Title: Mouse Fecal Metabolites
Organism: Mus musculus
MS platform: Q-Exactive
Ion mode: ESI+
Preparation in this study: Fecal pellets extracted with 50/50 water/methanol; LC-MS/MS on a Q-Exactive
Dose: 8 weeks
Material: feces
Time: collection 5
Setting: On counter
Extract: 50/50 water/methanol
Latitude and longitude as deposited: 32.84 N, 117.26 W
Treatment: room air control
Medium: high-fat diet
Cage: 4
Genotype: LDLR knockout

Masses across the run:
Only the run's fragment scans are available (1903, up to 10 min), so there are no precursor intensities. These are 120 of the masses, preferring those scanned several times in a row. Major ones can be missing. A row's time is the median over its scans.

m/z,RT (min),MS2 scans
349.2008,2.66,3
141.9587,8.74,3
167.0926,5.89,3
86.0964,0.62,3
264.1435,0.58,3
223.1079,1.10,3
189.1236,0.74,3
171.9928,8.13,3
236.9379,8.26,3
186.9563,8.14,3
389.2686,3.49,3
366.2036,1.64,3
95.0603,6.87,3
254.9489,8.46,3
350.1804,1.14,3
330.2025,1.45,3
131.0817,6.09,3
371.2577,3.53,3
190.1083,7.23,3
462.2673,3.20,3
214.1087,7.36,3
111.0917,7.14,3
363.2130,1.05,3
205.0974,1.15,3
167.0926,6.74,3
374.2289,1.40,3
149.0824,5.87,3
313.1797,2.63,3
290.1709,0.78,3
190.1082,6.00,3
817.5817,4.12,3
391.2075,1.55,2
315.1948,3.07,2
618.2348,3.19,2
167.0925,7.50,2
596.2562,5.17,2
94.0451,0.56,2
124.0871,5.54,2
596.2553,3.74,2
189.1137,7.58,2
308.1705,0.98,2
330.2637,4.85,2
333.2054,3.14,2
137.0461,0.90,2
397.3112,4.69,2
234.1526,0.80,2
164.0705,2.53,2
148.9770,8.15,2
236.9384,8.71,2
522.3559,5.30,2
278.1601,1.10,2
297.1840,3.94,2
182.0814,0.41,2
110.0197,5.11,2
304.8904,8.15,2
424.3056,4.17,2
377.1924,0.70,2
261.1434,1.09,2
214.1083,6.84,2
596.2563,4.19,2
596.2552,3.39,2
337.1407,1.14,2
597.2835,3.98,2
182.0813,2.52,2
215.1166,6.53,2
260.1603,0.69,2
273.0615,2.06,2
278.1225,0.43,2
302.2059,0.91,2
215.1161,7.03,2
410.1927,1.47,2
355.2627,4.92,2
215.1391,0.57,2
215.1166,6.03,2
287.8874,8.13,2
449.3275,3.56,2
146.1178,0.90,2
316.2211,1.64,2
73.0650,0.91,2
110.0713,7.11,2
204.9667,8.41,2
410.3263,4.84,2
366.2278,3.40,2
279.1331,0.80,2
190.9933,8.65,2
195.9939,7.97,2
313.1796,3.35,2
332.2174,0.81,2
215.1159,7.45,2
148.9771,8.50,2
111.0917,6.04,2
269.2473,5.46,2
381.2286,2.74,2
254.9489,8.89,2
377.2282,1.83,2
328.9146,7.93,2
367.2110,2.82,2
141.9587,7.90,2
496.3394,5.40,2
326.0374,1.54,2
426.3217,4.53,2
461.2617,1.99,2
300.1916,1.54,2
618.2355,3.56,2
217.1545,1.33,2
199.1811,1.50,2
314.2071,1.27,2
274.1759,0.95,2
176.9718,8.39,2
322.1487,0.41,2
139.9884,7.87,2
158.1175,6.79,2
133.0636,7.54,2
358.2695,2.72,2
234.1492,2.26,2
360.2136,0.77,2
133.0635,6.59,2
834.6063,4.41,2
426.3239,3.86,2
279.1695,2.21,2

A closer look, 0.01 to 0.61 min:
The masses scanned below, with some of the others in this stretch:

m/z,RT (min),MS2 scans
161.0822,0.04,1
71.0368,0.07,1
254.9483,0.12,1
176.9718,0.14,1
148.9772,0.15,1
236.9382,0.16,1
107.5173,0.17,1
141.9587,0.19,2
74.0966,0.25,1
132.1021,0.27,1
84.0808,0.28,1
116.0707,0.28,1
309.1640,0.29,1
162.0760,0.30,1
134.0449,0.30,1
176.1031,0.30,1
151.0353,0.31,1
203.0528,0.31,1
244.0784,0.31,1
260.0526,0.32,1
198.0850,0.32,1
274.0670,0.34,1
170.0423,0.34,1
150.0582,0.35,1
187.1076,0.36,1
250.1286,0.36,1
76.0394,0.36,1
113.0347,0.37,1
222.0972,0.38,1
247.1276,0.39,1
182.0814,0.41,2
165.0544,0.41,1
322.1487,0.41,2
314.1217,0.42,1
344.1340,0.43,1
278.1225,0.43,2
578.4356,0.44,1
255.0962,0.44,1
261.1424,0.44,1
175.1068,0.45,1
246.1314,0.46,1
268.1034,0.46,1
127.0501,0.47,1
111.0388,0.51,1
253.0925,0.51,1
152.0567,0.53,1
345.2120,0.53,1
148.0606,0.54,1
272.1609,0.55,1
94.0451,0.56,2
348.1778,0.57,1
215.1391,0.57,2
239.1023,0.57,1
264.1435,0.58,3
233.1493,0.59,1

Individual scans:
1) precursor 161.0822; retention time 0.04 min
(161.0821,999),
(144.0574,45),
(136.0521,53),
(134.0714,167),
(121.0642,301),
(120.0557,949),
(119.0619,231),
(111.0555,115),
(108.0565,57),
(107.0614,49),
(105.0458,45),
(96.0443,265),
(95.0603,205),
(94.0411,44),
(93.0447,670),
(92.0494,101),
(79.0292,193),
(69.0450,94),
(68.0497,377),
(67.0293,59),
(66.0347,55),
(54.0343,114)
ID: Composition C8H9N4+; not identified further.
Assigned peaks: m/z 54.0343 C3H4N+ | m/z 66.0347 C4H4N+ (loss of C4H5N3) | m/z 67.0293 C3H3N2+ (loss of C5H6N2) | m/z 68.0497 C4H6N+ (loss of C4H3N3) | m/z 69.0450 C3H5N2+ (loss of C5H4N2) | m/z 79.0292 C4H3N2+ (loss of C4H6N2) | m/z 92.0494 C6H6N+ (loss of C2H3N3) | m/z 93.0447 C5H5N2+ (loss of C3H4N2) | m/z 94.0411 C4H4N3+ (loss of C4H5N) | m/z 95.0603 C5H7N2+ (loss of C3H2N2) | m/z 105.0458 C6H5N2+ (loss of C2H4N2) | m/z 107.0614 C6H7N2+ (loss of C2H2N2) | m/z 108.0565 C5H6N3+ (loss of C3H3N) | m/z 120.0557 C6H6N3+ (loss of C2H3N) | m/z 134.0714 C7H8N3+ (loss of HCN) | m/z 161.0821 precursor

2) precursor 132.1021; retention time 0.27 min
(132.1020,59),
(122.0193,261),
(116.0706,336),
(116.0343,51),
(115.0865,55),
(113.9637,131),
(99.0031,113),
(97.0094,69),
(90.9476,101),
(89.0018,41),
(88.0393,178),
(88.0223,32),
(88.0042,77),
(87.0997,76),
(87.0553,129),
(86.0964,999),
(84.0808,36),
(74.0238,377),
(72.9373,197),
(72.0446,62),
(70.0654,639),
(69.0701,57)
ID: Composition C6H14NO2+; not identified further. Likely class: Carboxylic acids and derivatives. Possibly formed in the source.
Assigned peaks: m/z 69.0701 C5H9+ (loss of CH5NO2) | m/z 70.0654 C4H8N+ (loss of C2H6O2) | m/z 72.0446 C3H6NO+ (loss of C3H8O) | m/z 74.0238 C2H4NO2+ (loss of C4H10) | m/z 86.0964 C5H12N+ (loss of CH2O2) | m/z 88.0393 C3H6NO2+ (loss of C3H8) | m/z 116.0706 C5H10NO2+ (loss of CH4) | m/z 132.1020 precursor

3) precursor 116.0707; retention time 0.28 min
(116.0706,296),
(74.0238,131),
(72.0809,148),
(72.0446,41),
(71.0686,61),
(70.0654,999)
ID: Composition C5H10NO2+; not identified further. Likely class: Carboxylic acids and derivatives.
Assigned peaks: m/z 70.0654 C4H8N+ (loss of CH2O2) | m/z 72.0446 C3H6NO+ (loss of C2H4O) | m/z 72.0809 C4H10N+ (loss of CO2) | m/z 74.0238 C2H4NO2+ (loss of C3H6) | m/z 116.0706 precursor

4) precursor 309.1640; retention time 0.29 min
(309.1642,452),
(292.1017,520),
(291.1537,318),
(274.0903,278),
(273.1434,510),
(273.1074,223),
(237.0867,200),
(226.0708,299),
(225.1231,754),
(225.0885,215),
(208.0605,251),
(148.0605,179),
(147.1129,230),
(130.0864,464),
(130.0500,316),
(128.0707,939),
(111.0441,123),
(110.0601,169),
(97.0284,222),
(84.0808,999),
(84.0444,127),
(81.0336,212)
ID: Ion C12H25N2O7+, likely [M+H]+ of C12H24N2O7; structure open. Likely class: Carboxylic acids and derivatives.
Structure candidates for C12H24N2O7 [M+H]+, most likely first: fructosyl-lysine, NC(CCCCNCC(=O)C(O)C(O)C(O)CO)C(=O)O: 0.37 | NC(CCCCNCC1(O)OCC(O)C(O)C1O)C(=O)O: 0.08 | NCCCCC(NCC(=O)C(O)C(O)C(O)CO)C(=O)O: 0.05 | e-Fructoselysine, NC(CCCCNCC1(O)OC(CO)C(O)C1O)C(=O)O: 0.05 | NCCCCC(NCC1(O)OC(CO)C(O)C1O)C(=O)O: 0.04 | not listed: 0.41
Assigned peaks: m/z 81.0336 C5H5O+ | m/z 84.0444 C4H6NO+ | m/z 84.0808 C5H10N+ | m/z 97.0284 C5H5O2+ | m/z 110.0601 C6H8NO+ | m/z 111.0441 C6H7O2+ | m/z 128.0707 C6H10NO2+ | m/z 130.0500 C5H8NO3+ | m/z 130.0864 C6H12NO2+ | m/z 147.1129 C6H15N2O2+ | m/z 148.0605 C5H10NO4+ | m/z 225.0885 C10H13N2O4+ | m/z 225.1231 C11H17N2O3+ | m/z 273.1434 C12H21N2O5+ (loss of 2 H2O) | m/z 291.1537 C12H23N2O6+ (loss of H2O) | m/z 309.1642 precursor

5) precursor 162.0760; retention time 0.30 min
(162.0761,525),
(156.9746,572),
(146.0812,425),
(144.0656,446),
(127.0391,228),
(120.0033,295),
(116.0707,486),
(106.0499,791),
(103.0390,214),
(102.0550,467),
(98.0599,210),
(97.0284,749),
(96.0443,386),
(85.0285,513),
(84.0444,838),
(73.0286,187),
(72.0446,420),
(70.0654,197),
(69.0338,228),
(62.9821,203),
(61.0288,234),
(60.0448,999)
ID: Level 4: C6H12NO4+.
Assigned peaks: m/z 60.0448 C2H6NO+ | m/z 61.0288 C2H5O2+ | m/z 69.0338 C4H5O+ (loss of C2H7NO3) | m/z 70.0654 C4H8N+ (loss of C2H4O4) | m/z 72.0446 C3H6NO+ (loss of C3H6O3) | m/z 73.0286 C3H5O2+ (loss of C3H7NO2) | m/z 84.0444 C4H6NO+ (loss of C2H6O3) | m/z 85.0285 C4H5O2+ (loss of C2H7NO2) | m/z 96.0443 C5H6NO+ | m/z 97.0284 C5H5O2+ | m/z 98.0599 C5H8NO+ (loss of CH2O2 + H2O) | m/z 102.0550 C4H8NO2+ (loss of C2H4O2) | m/z 103.0390 C4H7O3+ (loss of C2H5NO) | m/z 106.0499 C3H8NO3+ (loss of C3H4O) | m/z 116.0707 C5H10NO2+ (loss of CH2O2) | m/z 127.0391 C6H7O3+ (loss of H2O + NH3) | m/z 144.0656 C6H10NO3+ (loss of H2O) | m/z 162.0761 precursor

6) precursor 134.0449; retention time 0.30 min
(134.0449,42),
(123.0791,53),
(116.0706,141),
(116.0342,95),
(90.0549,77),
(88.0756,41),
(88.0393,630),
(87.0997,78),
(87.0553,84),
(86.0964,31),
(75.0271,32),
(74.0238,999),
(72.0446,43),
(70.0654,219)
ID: C4H7NO4, seen as [M+H]+; assigned to Aspartic acid, NC(CC(=O)O)C(=O)O. Likely class: Carboxylic acids and derivatives.
Structure candidates for C4H7NO4 [M+H]+, most likely first: Aspartic acid, NC(CC(=O)O)C(=O)O: 0.95 | not listed: 0.05
Assigned peaks: m/z 72.0446 C3H6NO+ (loss of CH2O3) | m/z 74.0238 C2H4NO2+ (loss of C2H4O2) | m/z 88.0393 C3H6NO2+ (loss of CH2O2) | m/z 90.0549 C3H8NO2+ (loss of CO2) | m/z 116.0342 C4H6NO3+ (loss of H2O) | m/z 134.0449 precursor

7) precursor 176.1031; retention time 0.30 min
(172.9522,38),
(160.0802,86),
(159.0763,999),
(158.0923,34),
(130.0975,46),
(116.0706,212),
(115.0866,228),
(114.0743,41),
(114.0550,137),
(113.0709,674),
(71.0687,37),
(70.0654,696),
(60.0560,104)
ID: Level 2: Citrulline | C6H13N3O3 | [M+H]+ | NC(=O)NCCCC(N)C(=O)O A positional isomer or stereoisomer could give the same spectrum. Belongs to Carboxylic acids and derivatives.
Assigned peaks: m/z 70.0654 C4H8N+ | m/z 113.0709 C5H9N2O+ (loss of CH5NO2) | m/z 114.0550 C5H8NO2+ (loss of CH6N2O) | m/z 115.0866 C5H11N2O+ (loss of CH3NO2) | m/z 116.0706 C5H10NO2+ from *CCCC(N)C(=O)O | m/z 130.0975 C5H12N3O+ (loss of CH2O2) | m/z 159.0763 C6H11N2O3+ (loss of NH3)

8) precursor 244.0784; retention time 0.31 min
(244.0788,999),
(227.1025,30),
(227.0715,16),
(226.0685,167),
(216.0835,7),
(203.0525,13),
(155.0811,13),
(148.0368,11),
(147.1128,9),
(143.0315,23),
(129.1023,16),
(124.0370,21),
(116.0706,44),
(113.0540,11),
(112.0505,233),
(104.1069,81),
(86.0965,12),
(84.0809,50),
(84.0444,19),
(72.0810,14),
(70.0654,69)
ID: Tentatively N-acetylglucosamine, CC(=O)NC1C(O)OC(CO)C(O)C1O or a related isomer (C8H15NO6, [M+Na]+). Likely class: Organooxygen compounds.
Structure candidates for C8H15NO6 [M+Na]+, most likely first: N-acetylglucosamine, CC(=O)NC1C(O)OC(CO)C(O)C1O: 0.35 | N-Acetyl-D-Mannosamine, CC(=O)NC(C=O)C(O)C(O)C(O)CO: 0.12 | not listed: 0.53
Assigned peaks: m/z 70.0654 C4H8N+ | m/z 72.0810 C4H10N+ | m/z 84.0444 C4H6NO+ | m/z 84.0809 C5H10N+ | m/z 86.0965 C5H12N+ | m/z 104.1069 C5H14NO+ | m/z 116.0706 C5H10NO2+ | m/z 124.0370 C4H7NNaO2+ | m/z 143.0315 C4H8NaO4+ | m/z 203.0525 C6H12NaO6+ (loss of C2H3N) | m/z 226.0685 C8H13NNaO5+ (loss of H2O) | m/z 244.0788 precursor

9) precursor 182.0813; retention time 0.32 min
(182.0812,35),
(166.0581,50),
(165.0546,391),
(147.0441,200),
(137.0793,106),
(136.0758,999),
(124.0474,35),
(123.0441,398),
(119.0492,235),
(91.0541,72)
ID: Neutral formula C9H11NO3 ([M+H]+); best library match Tyrosine, SMILES NC(Cc1ccc(O)cc1)C(=O)O. Stereochemistry is not determined. Belongs to Organic acids and derivatives / Carboxylic acids and derivatives.
Assigned peaks: m/z 91.0541 C7H7+ (loss of C2H5NO3) | m/z 119.0492 C8H7O+ (loss of CH5NO2) | m/z 123.0441 C7H7O2+ (loss of C2H5NO) | m/z 136.0758 C8H10NO+ (loss of CH2O2) | m/z 147.0441 C9H7O2+ (loss of H2O + NH3) | m/z 165.0546 C9H9O3+ (loss of NH3) | m/z 182.0812 precursor

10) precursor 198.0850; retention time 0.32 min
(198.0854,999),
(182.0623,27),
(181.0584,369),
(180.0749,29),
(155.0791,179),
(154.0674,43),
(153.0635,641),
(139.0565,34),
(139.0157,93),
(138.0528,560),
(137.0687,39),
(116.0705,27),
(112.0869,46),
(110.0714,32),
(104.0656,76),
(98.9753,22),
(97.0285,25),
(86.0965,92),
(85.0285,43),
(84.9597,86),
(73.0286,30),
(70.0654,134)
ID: Appears at about the same time as scan 7, and the two masses fit one molecule, C6H13N3O3, as [M+H]+ there and [M+Na]+ here. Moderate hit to Citrulline, OC(=O)C(N)CCCNC(N)=O; C6H13N3O3 as [M+Na]+. The formula is firmer than the structure. Compound class: Organic acids and derivatives > Carboxylic acids and derivatives.
Assigned peaks: m/z 137.0687 C5H10N2NaO+ (loss of CH3NO2) | m/z 138.0528 C5H9NNaO2+ (loss of CH4N2O) | m/z 153.0635 C5H10N2NaO2+ (loss of CH3NO) | m/z 155.0791 C5H12N2NaO2+ (loss of HNCO) | m/z 180.0749 C6H11N3NaO2+ (loss of H2O) | m/z 181.0584 C6H10N2NaO3+ (loss of NH3) | m/z 198.0854 precursor

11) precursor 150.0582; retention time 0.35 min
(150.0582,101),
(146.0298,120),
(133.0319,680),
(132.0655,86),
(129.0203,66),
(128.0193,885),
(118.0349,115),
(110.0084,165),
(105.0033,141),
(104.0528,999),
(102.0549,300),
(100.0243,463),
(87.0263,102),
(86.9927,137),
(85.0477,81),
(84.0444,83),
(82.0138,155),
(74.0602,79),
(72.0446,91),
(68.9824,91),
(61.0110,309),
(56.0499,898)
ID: C5H11NO2S, seen as [M+H]+; assigned to Methionine, CSCCC(N)C(=O)O. Likely class: Carboxylic acids and derivatives.
Structure candidates for C5H11NO2S [M+H]+, most likely first: Methionine, CSCCC(N)C(=O)O: 0.92 | not listed: 0.08
Assigned peaks: m/z 56.0499 C3H6N+ (loss of C2H6O2S) | m/z 61.0110 C2H5S+ (loss of C3H7NO2) | m/z 72.0446 C3H6NO+ (loss of C2H6OS) | m/z 74.0602 C3H8NO+ (loss of C2H4OS) | m/z 84.0444 C4H6NO+ | m/z 87.0263 C4H7S+ (loss of CH5NO2) | m/z 102.0549 C4H8NO2+ (loss of CH4S) | m/z 104.0528 C4H10NS+ (loss of CH2O2) | m/z 133.0319 C5H9O2S+ (loss of NH3) | m/z 150.0582 precursor

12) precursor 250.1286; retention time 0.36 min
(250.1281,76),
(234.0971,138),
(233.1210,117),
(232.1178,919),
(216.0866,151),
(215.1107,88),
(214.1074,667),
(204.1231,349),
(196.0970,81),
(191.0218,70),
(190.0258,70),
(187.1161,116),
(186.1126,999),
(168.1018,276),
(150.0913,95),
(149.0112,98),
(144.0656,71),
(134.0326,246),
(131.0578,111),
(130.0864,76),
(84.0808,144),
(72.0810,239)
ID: Ion C10H20NO6+, likely [M+H]+ of C10H19NO6; structure open. Likely class: Carboxylic acids and derivatives.
Structure candidates for C10H19NO6 [M+H]+, most likely first: CC(C)C(NCC1(O)OCC(O)C1O)C(=O)O (in silico): 0.14 | CC(C)C(NCC(=O)C(O)C(O)CO)C(=O)O: 0.13 | O=C(O)CCCCNCC1(O)OCC(O)C1O: 0.04 | not listed: 0.69
Assigned peaks: m/z 72.0810 C4H10N+ | m/z 84.0808 C5H10N+ | m/z 130.0864 C6H12NO2+ | m/z 144.0656 C6H10NO3+ | m/z 150.0913 C9H12NO+ | m/z 168.1018 C9H14NO2+ | m/z 186.1126 C9H16NO3+ (loss of CH2O2 + H2O) | m/z 196.0970 C10H14NO3+ (loss of 3 H2O) | m/z 204.1231 C9H18NO4+ (loss of CH2O2) | m/z 214.1074 C10H16NO4+ (loss of 2 H2O) | m/z 216.0866 C9H14NO5+ | m/z 232.1178 C10H18NO5+ (loss of H2O) | m/z 234.0971 C9H16NO6+ (loss of CH4) | m/z 250.1281 precursor

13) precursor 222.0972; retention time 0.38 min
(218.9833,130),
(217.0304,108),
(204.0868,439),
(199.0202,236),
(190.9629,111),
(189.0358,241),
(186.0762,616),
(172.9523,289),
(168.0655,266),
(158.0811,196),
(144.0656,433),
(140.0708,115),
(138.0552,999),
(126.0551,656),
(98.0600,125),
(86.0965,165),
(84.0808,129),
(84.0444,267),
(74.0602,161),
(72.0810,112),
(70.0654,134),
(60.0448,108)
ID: Elutes with scan 8, and the two masses fit one molecule, C8H15NO6, as [M+Na]+ there and [M+H]+ here. That would make the ion C8H16NO6+.
Structure candidates for C8H15NO6 [M+H]+, most likely first: N-Acetyl-D-Mannosamine, CC(=O)NC(C=O)C(O)C(O)C(O)CO: 0.11 | N-acetylglucosamine, CC(=O)NC1C(O)OC(CO)C(O)C1O: 0.10 | CN(C=O)C1C(O)OC(CO)C(O)C1O: 0.04 | not listed: 0.75
Assigned peaks: m/z 60.0448 C2H6NO+ | m/z 70.0654 C4H8N+ | m/z 72.0810 C4H10N+ | m/z 74.0602 C3H8NO+ | m/z 84.0444 C4H6NO+ | m/z 84.0808 C5H10N+ | m/z 86.0965 C5H12N+ | m/z 98.0600 C5H8NO+ | m/z 126.0551 C6H8NO2+ | m/z 138.0552 C7H8NO2+ | m/z 140.0708 C7H10NO2+ | m/z 144.0656 C6H10NO3+ (loss of C2H6O3) | m/z 158.0811 C7H12NO3+ (loss of CH2O2 + H2O) | m/z 168.0655 C8H10NO3+ (loss of 3 H2O) | m/z 186.0762 C8H12NO4+ (loss of 2 H2O) | m/z 204.0868 C8H14NO5+ (loss of H2O)

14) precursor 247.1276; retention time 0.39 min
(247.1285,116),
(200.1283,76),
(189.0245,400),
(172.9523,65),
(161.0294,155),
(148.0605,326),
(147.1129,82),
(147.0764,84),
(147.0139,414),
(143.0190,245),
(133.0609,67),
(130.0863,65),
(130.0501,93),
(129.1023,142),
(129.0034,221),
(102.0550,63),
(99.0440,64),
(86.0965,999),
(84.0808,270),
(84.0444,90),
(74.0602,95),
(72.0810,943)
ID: Ion C10H19N2O5+, likely [M+H]+ of C10H18N2O5; structure open. Likely class: Carboxylic acids and derivatives.
Structure candidates for C10H18N2O5 [M+H]+, most likely first: Val-Glu, CC(C)C(N)C(=O)NC(CCC(=O)O)C(=O)O: 0.16 | not listed: 0.84
Assigned peaks: m/z 72.0810 C4H10N+ | m/z 74.0602 C3H8NO+ | m/z 84.0444 C4H6NO+ | m/z 84.0808 C5H10N+ | m/z 86.0965 C5H12N+ | m/z 99.0440 C5H7O2+ | m/z 102.0550 C4H8NO2+ | m/z 129.1023 C6H13N2O+ | m/z 130.0501 C5H8NO3+ | m/z 130.0863 C6H12NO2+ | m/z 133.0609 C4H9N2O3+ | m/z 147.0764 C5H11N2O3+ | m/z 147.1129 C6H15N2O2+ | m/z 148.0605 C5H10NO4+ (loss of C5H9NO) | m/z 247.1285 precursor

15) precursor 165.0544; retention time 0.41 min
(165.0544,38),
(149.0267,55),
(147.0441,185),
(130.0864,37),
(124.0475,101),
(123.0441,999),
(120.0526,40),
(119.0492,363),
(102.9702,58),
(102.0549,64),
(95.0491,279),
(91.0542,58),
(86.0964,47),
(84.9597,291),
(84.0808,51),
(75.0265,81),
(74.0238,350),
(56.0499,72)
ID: Comes out with scan 9, and the two masses fit one molecule, C9H11NO3, as [M+H]+ there and [M+H-NH3]+ here. So this ion is probably C9H9O3+.
Assigned peaks: m/z 91.0542 C7H7+ (loss of C2H2O3) | m/z 95.0491 C6H7O+ (loss of C3H2O2) | m/z 119.0492 C8H7O+ (loss of CH2O2) | m/z 123.0441 C7H7O2+ (loss of C2H2O) | m/z 147.0441 C9H7O2+ (loss of H2O) | m/z 165.0544 precursor

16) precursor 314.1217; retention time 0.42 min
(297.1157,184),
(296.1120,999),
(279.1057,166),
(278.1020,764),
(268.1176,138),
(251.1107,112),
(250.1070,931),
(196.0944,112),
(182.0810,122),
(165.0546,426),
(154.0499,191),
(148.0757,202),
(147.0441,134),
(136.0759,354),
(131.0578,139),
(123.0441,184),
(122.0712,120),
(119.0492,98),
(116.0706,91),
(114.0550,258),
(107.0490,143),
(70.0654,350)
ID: Ion C14H20NO7+, likely [M+H]+ of C14H19NO7; structure open. Likely class: Carboxylic acids and derivatives.
Structure candidates for C14H19NO7 [M+H]+, most likely first: O=C(O)C(Cc1ccc(O)cc1)NCC1(O)OCC(O)C1O (in silico): 0.13 | O=C(O)C(Cc1ccc(O)cc1)NCC(=O)C(O)C(O)CO (in silico): 0.06 | not listed: 0.81
Assigned peaks: m/z 70.0654 C4H8N+ | m/z 107.0490 C7H7O+ | m/z 114.0550 C5H8NO2+ | m/z 116.0706 C5H10NO2+ | m/z 119.0492 C8H7O+ | m/z 123.0441 C7H7O2+ | m/z 136.0759 C8H10NO+ | m/z 147.0441 C9H7O2+ | m/z 148.0757 C9H10NO+ | m/z 154.0499 C7H8NO3+ | m/z 165.0546 C9H9O3+ | m/z 182.0810 C9H12NO3+ | m/z 250.1070 C13H16NO4+ (loss of CH2O2 + H2O) | m/z 268.1176 C13H18NO5+ (loss of CH2O2) | m/z 278.1020 C14H16NO5+ (loss of 2 H2O) | m/z 296.1120 C14H18NO6+ (loss of H2O)

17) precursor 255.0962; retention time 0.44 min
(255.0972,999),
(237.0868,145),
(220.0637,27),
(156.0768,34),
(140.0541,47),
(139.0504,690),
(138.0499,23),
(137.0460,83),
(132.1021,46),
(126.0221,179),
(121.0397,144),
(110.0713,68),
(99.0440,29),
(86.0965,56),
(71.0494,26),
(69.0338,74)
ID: Composition C11H15N2O5+; not identified further.
Assigned peaks: m/z 69.0338 C4H5O+ | m/z 86.0965 C5H12N+ | m/z 99.0440 C5H7O2+ | m/z 121.0397 C6H5N2O+ | m/z 139.0504 C6H7N2O2+ | m/z 237.0868 C11H13N2O4+ (loss of H2O) | m/z 255.0972 precursor

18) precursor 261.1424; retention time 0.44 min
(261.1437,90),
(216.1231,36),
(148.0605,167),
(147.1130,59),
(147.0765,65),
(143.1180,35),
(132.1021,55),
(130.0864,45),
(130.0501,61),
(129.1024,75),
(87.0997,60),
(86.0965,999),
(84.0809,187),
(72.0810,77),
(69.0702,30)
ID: Tentative composition C11H21N2O5+.
Assigned peaks: m/z 72.0810 C4H10N+ | m/z 84.0809 C5H10N+ | m/z 86.0965 C5H12N+ | m/z 129.1024 C6H13N2O+ | m/z 130.0501 C5H8NO3+ | m/z 130.0864 C6H12NO2+ | m/z 132.1021 C6H14NO2+ | m/z 147.0765 C5H11N2O3+ | m/z 147.1130 C6H15N2O2+ | m/z 148.0605 C5H10NO4+ | m/z 261.1437 precursor

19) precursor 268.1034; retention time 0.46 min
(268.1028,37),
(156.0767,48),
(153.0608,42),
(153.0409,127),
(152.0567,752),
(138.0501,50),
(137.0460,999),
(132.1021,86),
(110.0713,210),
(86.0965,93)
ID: Ion C10H14N5O4+, likely [M+H]+ of C10H13N5O4; structure open. Likely class: Purine nucleosides.
Structure candidates for C10H13N5O4 [M+H]+, most likely first: 2'-Deoxyguanosine, N=c1nc(O)c2ncn(C3CC(O)C(CO)O3)c2[nH]1: 0.14 | not listed: 0.86
Assigned peaks: m/z 110.0713 C5H8N3+ | m/z 137.0460 C5H5N4O+ | m/z 152.0567 C5H6N5O+ | m/z 153.0409 C5H5N4O2+ | m/z 156.0767 C6H10N3O2+ | m/z 268.1028 precursor

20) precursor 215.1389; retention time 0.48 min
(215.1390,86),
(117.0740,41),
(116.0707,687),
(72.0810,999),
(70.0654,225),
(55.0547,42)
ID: Level 2: Valylproline | C10H18N2O3 | [M+H]+ | CC(C)C(N)C(=O)N1CCCC1C(=O)O No standard was run, so an isomer is possible. Belongs to Organic acids and derivatives > Carboxylic acids and derivatives.
Assigned peaks: m/z 55.0547 C4H7+ | m/z 70.0654 C4H8N+ pyrrolinium (proline/pyrrolidine immonium) | m/z 72.0810 C4H10N+ valine immonium | m/z 116.0707 C5H10NO2+ from *N1CCCC1C(=O)O | m/z 215.1390 precursor

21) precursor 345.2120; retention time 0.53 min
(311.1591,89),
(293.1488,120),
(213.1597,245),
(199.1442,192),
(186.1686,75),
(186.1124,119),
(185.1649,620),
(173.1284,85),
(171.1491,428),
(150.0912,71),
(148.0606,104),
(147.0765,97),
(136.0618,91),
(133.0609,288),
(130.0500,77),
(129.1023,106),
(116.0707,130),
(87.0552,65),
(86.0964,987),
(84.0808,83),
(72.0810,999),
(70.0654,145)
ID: Ion C15H29N4O5+, likely [M+H]+ of C15H28N4O5; structure open. Likely class: Polypeptides.
Assigned peaks: m/z 70.0654 C4H8N+ | m/z 72.0810 C4H10N+ | m/z 84.0808 C5H10N+ | m/z 86.0964 C5H12N+ | m/z 87.0552 C3H7N2O+ | m/z 116.0707 C5H10NO2+ | m/z 129.1023 C6H13N2O+ | m/z 130.0500 C5H8NO3+ | m/z 133.0609 C4H9N2O3+ | m/z 147.0765 C5H11N2O3+ | m/z 148.0606 C5H10NO4+ | m/z 150.0912 C9H12NO+ | m/z 171.1491 C9H19N2O+ | m/z 173.1284 C8H17N2O2+ | m/z 185.1649 C10H21N2O+ | m/z 186.1124 C9H16NO3+ | m/z 199.1442 C10H19N2O2+ | m/z 213.1597 C11H21N2O2+

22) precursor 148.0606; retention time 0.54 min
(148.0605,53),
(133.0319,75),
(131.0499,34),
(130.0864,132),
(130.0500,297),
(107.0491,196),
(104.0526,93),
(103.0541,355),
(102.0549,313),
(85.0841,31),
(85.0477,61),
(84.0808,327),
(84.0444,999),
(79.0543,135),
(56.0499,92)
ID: C5H9NO4, seen as [M+H]+; assigned to glutamic acid, NC(CCC(=O)O)C(=O)O. Likely class: Carboxylic acids and derivatives.
Structure candidates for C5H9NO4 [M+H]+, most likely first: glutamic acid, NC(CCC(=O)O)C(=O)O: 0.97 | not listed: 0.03
Assigned peaks: m/z 56.0499 C3H6N+ (loss of C2H4O4) | m/z 84.0444 C4H6NO+ (loss of CH2O2 + H2O) | m/z 102.0549 C4H8NO2+ (loss of CH2O2) | m/z 130.0500 C5H8NO3+ (loss of H2O) | m/z 148.0605 precursor

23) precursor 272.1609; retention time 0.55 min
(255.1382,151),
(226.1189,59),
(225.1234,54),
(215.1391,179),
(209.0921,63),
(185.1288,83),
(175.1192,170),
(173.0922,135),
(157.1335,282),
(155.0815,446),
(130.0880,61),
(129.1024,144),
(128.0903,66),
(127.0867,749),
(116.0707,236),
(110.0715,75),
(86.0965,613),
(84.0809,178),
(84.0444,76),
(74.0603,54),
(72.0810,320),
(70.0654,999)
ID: Ion C12H22N3O4+, likely [M+H]+ of C12H21N3O4; structure open.
Structure candidates for C12H21N3O4 [M+H]+, most likely first: Gly-Pro-Val, CC(C)C(NC(=O)C1CCCN1C(=O)CN)C(=O)O: 0.14 | not listed: 0.86
Assigned peaks: m/z 70.0654 C4H8N+ | m/z 72.0810 C4H10N+ | m/z 74.0603 C3H8NO+ | m/z 84.0444 C4H6NO+ | m/z 84.0809 C5H10N+ | m/z 86.0965 C5H12N+ | m/z 110.0715 C5H8N3+ | m/z 116.0707 C5H10NO2+ | m/z 127.0867 C6H11N2O+ | m/z 129.1024 C6H13N2O+ | m/z 155.0815 C7H11N2O2+ | m/z 157.1335 C8H17N2O+ | m/z 173.0922 C7H13N2O3+ (loss of C5H9NO) | m/z 185.1288 C9H17N2O2+ (loss of C3H5NO2) | m/z 209.0921 C10H13N2O3+ | m/z 215.1391 C10H19N2O3+ (loss of C2H3NO) | m/z 225.1234 C11H17N2O3+ (loss of CH5NO) | m/z 226.1189 C10H16N3O3+ (loss of C2H6O)

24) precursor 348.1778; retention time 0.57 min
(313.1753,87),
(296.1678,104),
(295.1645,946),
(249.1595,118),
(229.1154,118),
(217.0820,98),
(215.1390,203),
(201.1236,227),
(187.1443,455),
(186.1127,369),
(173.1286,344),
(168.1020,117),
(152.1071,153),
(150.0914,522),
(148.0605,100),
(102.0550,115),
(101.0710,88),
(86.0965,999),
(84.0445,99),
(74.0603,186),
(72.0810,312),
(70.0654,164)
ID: Ion C14H26N3O7+, likely [M+H]+ of C14H25N3O7; structure open. Likely class: Polypeptides.
Assigned peaks: m/z 70.0654 C4H8N+ | m/z 72.0810 C4H10N+ | m/z 74.0603 C3H8NO+ | m/z 84.0445 C4H6NO+ | m/z 86.0965 C5H12N+ | m/z 101.0710 C4H9N2O+ | m/z 102.0550 C4H8NO2+ | m/z 148.0605 C5H10NO4+ | m/z 150.0914 C9H12NO+ | m/z 152.1071 C9H14NO+ | m/z 168.1020 C9H14NO2+ | m/z 173.1286 C8H17N2O2+ | m/z 186.1127 C9H16NO3+ | m/z 187.1443 C9H19N2O2+ | m/z 201.1236 C9H17N2O3+ | m/z 215.1390 C10H19N2O3+ | m/z 217.0820 C8H13N2O5+

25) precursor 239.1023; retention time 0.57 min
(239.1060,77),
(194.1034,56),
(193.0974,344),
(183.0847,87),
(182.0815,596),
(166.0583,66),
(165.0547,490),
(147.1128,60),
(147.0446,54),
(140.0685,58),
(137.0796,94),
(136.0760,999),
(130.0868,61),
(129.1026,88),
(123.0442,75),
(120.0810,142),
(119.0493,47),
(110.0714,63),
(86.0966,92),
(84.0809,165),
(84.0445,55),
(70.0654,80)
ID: Gly-Tyr, C11H14N2O4, [M+H]+, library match (level 2). SMILES NCC(=O)NC(Cc1ccc(O)cc1)C(=O)O. (Organic acids and derivatives > Carboxylic acids and derivatives).
Assigned peaks: m/z 70.0654 C4H8N+ | m/z 84.0809 C5H10N+ | m/z 86.0966 C5H12N+ | m/z 119.0493 C8H7O+ | m/z 120.0810 C8H10N+ phenylalanine immonium | m/z 123.0442 C7H7O2+ | m/z 130.0868 C6H12NO2+ | m/z 136.0760 C8H10NO+ tyrosine immonium | m/z 147.0446 C9H7O2+ (loss of C2H8N2O2) | m/z 165.0547 C9H9O3+ from *C(Cc1ccc(O)cc1)C(=O)O | m/z 182.0815 C9H12NO3+ from *NC(Cc1ccc(O)cc1)C(=O)O | m/z 193.0974 C10H13N2O2+ (loss of CH2O2)

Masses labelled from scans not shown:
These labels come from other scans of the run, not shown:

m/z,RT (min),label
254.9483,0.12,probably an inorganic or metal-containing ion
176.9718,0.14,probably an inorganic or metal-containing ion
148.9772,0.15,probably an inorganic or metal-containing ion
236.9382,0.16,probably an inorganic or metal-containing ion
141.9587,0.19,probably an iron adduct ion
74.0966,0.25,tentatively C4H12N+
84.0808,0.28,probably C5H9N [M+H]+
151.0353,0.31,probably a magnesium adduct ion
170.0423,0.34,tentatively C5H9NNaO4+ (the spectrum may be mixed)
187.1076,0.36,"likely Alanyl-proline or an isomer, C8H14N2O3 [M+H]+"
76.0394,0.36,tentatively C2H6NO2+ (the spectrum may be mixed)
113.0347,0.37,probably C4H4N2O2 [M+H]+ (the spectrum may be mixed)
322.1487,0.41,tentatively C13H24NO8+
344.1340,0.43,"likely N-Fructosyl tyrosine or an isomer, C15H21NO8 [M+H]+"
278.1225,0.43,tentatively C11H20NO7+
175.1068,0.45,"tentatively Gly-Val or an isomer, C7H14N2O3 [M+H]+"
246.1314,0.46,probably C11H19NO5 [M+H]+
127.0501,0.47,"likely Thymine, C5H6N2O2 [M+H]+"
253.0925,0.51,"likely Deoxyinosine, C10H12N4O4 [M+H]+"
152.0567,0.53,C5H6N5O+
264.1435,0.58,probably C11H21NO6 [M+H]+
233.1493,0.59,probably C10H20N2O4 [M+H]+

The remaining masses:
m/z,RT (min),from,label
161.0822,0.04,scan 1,C8H9N4+
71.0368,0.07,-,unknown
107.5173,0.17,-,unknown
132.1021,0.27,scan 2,C6H14NO2+
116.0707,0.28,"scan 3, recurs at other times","C5H10NO2+ (perhaps background, or a peak's tail)"
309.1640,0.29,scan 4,probably C12H24N2O7 [M+H]+
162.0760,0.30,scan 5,C6H12NO4+
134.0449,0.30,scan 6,"Aspartic acid, C4H7NO4 [M+H]+"
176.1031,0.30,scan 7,"putatively Citrulline, C6H13N3O3 [M+H]+"
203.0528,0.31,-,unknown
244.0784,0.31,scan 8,"tentatively N-acetylglucosamine or an isomer, C8H15NO6 [M+Na]+"
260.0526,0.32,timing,probably [M+K]+ of the molecule that gives 244.0784 (tentatively N-acetylglucosamine or an isomer)
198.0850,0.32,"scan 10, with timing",probably [M+Na]+ of the molecule that gives 176.1031 (putatively Citrulline)
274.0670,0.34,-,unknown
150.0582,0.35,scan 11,"Methionine, C5H11NO2S [M+H]+"
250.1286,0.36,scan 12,probably C10H19NO6 [M+H]+
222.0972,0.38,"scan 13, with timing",probably [M+H]+ of the molecule that gives 244.0784 (tentatively N-acetylglucosamine or an isomer)
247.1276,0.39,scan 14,probably C10H18N2O5 [M+H]+
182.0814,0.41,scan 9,"putatively Tyrosine, C9H11NO3 [M+H]+"
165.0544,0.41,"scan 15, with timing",probably [M+H-NH3]+ of the molecule that gives 182.0814 (putatively Tyrosine)
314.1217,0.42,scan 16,probably C14H19NO7 [M+H]+
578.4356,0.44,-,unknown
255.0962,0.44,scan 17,C11H15N2O5+
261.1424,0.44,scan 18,tentatively C11H21N2O5+
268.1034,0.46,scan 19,probably C10H13N5O4 [M+H]+
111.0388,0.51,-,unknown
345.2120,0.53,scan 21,probably C15H28N4O5 [M+H]+
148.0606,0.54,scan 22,"glutamic acid, C5H9NO4 [M+H]+"
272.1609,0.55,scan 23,probably C12H21N3O4 [M+H]+
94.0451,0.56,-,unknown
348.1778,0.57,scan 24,probably C14H25N3O7 [M+H]+
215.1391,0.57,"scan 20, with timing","putatively Valylproline, C10H18N2O3 [M+H]+, though it may just be [M+H-H2O]+ of the molecule that gives 233.1493 (C10H20N2O4)"
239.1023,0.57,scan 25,"putatively Gly-Tyr, C11H14N2O4 [M+H]+"

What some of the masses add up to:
- At 0.30 min, 2 masses probably come from one molecule, putatively Citrulline (C6H13N3O3): 176.1031 [M+H]+ and 198.0850 [M+Na]+.
- At 0.31 min, 3 masses probably come from one molecule, tentatively N-acetylglucosamine or an isomer (C8H15NO6): 244.0784 [M+Na]+, 222.0972 [M+H]+ and 260.0526 [M+K]+.
- At 0.41 min, 2 masses probably come from one molecule, putatively Tyrosine (C9H11NO3): 182.0814 [M+H]+ and 165.0544 [M+H-NH3]+.